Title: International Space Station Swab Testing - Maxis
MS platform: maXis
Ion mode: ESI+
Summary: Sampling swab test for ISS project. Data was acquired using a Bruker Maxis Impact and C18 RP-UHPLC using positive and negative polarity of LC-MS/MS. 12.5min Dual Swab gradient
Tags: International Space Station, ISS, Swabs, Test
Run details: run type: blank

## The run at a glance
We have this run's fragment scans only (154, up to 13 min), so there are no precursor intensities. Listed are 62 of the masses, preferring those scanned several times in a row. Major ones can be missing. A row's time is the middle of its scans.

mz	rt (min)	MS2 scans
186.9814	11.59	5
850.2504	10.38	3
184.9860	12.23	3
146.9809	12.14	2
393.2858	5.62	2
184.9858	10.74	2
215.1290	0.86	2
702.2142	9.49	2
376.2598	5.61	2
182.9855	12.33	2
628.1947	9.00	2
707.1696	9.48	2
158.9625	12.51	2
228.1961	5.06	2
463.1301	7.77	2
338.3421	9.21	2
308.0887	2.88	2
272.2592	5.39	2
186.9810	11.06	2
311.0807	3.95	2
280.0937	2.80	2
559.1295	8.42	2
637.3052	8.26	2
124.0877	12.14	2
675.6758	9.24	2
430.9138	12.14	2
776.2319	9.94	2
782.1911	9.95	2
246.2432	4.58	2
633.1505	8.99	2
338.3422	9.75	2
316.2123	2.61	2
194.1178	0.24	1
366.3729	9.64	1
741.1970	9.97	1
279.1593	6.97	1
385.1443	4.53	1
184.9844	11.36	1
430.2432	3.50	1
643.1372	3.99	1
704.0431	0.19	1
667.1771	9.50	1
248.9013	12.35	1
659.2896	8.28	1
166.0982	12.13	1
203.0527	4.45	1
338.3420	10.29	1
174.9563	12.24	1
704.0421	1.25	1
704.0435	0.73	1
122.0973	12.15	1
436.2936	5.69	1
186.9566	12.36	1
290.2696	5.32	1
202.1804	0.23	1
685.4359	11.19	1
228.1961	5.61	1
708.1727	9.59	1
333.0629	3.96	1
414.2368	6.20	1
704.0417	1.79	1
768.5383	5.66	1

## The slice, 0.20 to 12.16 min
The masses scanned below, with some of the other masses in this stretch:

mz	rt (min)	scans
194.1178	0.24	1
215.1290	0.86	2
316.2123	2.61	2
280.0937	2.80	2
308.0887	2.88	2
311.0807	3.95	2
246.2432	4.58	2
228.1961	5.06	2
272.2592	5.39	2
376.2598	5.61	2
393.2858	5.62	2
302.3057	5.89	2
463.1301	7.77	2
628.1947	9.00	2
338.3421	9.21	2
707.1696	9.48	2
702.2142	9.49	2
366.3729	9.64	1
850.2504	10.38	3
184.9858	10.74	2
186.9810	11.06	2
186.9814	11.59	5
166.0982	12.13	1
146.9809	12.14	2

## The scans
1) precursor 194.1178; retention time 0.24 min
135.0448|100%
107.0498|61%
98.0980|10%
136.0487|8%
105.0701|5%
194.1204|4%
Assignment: Ion formula C11H16NO2+; adduct and structure open. (p = 1.00).
Ranked candidates:
- (4-carboxyphenyl)methyl-trimethylazanium, C[N+](C)(C)Cc1ccc(C(=O)O)cc1 as [M]+ (0.14)
- 2-phenyl-2-(trimethylazaniumyl)acetate, C[N+](C)(C)C(C(=O)[O-])c1ccccc1 as [M+H]+ (0.03)
- C[N+](C)(C)CC(=O)c1ccc(O)cc1 as [M]+ (in silico) (0.03)
- something else (0.80)
Peak assignments:
- 98.0980: C6H12N+
- 105.0701: C8H9+
- 107.0498: C7H7O+
- 135.0448: C8H7O2+
- 194.1204: C11H16NO2+ precursor

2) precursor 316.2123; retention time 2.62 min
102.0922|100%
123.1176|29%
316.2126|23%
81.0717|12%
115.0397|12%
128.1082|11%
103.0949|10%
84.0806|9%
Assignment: Ion C16H30NO5+, likely [M+H]+ of C16H29NO5; structure open. (p = 0.91).
Ranked candidates for C16H29NO5 [M+H]+:
- COC(=O)CCC(=O)OCCN1C(C)(C)CC(O)CC1(C)C (0.11)
- CC1(C)CC(OC(=O)CCCC(=O)O)CC(C)(C)N1CCO (in silico) (0.03)
- COC(=O)CCC(=O)OC1CC(C)(C)N(CCO)C(C)(C)C1 (in silico) (0.03)
- something else (0.83)
Peak assignments:
- 81.0717: C6H9+
- 84.0806: C5H10N+
- 102.0922: C5H12NO+
- 115.0397: C5H7O3+
- 123.1176: C9H15+
- 128.1082: C7H14NO+
- 316.2126: C16H30NO5+ precursor

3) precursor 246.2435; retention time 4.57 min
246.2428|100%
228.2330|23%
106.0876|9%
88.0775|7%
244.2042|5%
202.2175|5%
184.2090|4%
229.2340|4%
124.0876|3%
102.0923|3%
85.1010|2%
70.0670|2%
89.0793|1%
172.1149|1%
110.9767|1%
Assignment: Ion formula C14H32NO2+; adduct and structure open. (p = 1.00).
Peak assignments:
- 85.1010: C6H13+
- 202.2175: C12H28NO+
- 228.2330: C14H30NO+
- 246.2428: C14H32NO2+ precursor

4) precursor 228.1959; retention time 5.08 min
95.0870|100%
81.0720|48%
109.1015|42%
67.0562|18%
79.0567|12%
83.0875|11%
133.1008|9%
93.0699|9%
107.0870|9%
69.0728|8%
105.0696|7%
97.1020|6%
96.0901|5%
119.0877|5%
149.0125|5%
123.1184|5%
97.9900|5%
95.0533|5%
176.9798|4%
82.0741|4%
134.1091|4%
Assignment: Ion formula C13H26NO2+; adduct and structure open. (p = 1.00).
Peak assignments:
- 67.0562: C5H7+
- 81.0720: C6H9+
- 83.0875: C6H11+
- 93.0699: C7H9+
- 95.0870: C7H11+
- 97.1020: C7H13+
- 105.0696: C8H9+
- 107.0870: C8H11+
- 109.1015: C8H13+
- 119.0877: C9H11+
- 123.1184: C9H15+
- 133.1008: C10H13+

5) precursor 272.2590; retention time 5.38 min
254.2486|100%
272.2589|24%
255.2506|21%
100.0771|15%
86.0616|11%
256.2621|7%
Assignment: Ion C16H34NO2+, likely [M+H]+ of C16H33NO2; structure open. (p = 0.81).
Ranked candidates for C16H33NO2 [M+H]+:
- CCCCCCCCCCCCN1CCOC(O)C1 (in silico) (0.11)
- something else (0.89)
Peak assignments:
- 86.0616: C4H8NO+
- 100.0771: C5H10NO+
- 254.2486: C16H32NO+
- 272.2589: C16H34NO2+ precursor

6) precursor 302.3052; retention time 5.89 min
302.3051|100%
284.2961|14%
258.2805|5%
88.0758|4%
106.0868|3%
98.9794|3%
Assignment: Ion C18H40NO2+, likely [M+H]+ of C18H39NO2; structure open. (p = 0.93).
Ranked candidates for C18H39NO2 [M+H]+:
- 2,2'-(Tetradecylimino)diethanol, CCCCCCCCCCCCCCN(CCO)CCO (0.39)
- something else (0.61)
Peak assignments:
- 88.0758: C4H10NO+
- 106.0868: C4H12NO2+
- 258.2805: C16H36NO+
- 284.2961: C18H38NO+
- 302.3051: C18H40NO2+ precursor

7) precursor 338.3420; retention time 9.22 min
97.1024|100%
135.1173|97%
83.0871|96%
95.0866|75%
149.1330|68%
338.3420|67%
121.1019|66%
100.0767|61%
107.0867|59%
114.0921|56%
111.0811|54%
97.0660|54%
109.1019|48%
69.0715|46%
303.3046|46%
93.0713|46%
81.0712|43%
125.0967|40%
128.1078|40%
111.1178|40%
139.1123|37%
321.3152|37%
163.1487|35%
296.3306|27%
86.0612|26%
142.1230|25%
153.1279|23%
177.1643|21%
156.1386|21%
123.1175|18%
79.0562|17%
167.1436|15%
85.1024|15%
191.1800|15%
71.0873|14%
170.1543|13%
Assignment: Ion formula C22H44NO+; adduct and structure open. (p = 1.00).
Peak assignments:
- 69.0715: C5H9+
- 71.0873: C5H11+
- 79.0562: C6H7+
- 81.0712: C6H9+
- 83.0871: C6H11+
- 85.1024: C6H13+
- 86.0612: C4H8NO+
- 93.0713: C7H9+
- 95.0866: C7H11+
- 97.0660: C6H9O+
- 97.1024: C7H13+
- 100.0767: C5H10NO+
- 107.0867: C8H11+
- 109.1019: C8H13+
- 111.0811: C7H11O+
- 111.1178: C8H15+
- 114.0921: C6H12NO+
- 121.1019: C9H13+
- 123.1175: C9H15+
- 125.0967: C8H13O+
- 128.1078: C7H14NO+
- 135.1173: C10H15+
- 139.1123: C9H15O+
- 142.1230: C8H16NO+
- 149.1330: C11H17+
- 153.1279: C10H17O+
- 156.1386: C9H18NO+
- 163.1487: C12H19+
- 167.1436: C11H19O+
- 170.1543: C10H20NO+
- 177.1643: C13H21+
- 296.3306: C20H42N+
- 303.3046: C22H39+
- 321.3152: C22H41O+
- 338.3420: C22H44NO+ precursor

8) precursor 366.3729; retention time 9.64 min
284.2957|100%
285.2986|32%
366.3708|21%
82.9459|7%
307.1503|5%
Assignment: Ion formula C24H48NO+; adduct and structure open. (p = 0.96).
Peak assignments:
- 284.2957: C18H38NO+
- 366.3708: C24H48NO+ precursor

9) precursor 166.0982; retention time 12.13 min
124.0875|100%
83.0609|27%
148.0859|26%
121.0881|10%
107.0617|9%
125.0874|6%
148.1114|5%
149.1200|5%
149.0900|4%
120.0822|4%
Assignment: Ion C8H12N3O+, likely [M+H]+ of C8H11N3O; structure open. (p = 0.96).
Peak assignments:
- 83.0609: C4H7N2+
- 107.0617: C6H7N2+
- 124.0875: C6H10N3+
- 148.0859: C8H10N3+

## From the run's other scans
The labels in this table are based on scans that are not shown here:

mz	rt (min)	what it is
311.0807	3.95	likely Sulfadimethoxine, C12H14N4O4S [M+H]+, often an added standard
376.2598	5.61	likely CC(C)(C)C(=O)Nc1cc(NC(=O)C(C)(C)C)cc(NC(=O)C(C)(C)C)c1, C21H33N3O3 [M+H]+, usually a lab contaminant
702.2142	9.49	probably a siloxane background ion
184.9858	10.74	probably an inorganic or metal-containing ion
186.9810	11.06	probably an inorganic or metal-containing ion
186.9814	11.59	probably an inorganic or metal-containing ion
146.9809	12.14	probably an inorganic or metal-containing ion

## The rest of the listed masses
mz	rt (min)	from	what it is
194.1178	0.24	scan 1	C11H16NO2+
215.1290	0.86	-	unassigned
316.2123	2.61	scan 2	probably C16H29NO5 [M+H]+
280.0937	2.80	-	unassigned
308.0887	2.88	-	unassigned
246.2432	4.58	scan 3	C14H32NO2+
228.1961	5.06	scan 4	C13H26NO2+
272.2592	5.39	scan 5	probably C16H33NO2 [M+H]+
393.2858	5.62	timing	probably [M+NH4]+ of the molecule that gives 376.2598 (C21H33N3O3), usually a lab contaminant
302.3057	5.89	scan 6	probably C18H39NO2 [M+H]+
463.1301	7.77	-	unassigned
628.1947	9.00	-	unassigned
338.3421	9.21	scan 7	C22H44NO+
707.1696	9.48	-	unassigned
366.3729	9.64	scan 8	C24H48NO+
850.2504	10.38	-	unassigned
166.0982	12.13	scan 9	probably C8H11N3O [M+H]+

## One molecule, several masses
- At 5.61 min, 2 masses probably come from one molecule, likely CC(C)(C)C(=O)Nc1cc(NC(=O)C(C)(C)C)cc(NC(=O)C(C)(C)C)c1 (C21H33N3O3), usually a lab contaminant: 376.2598 [M+H]+ and 393.2858 [M+NH4]+.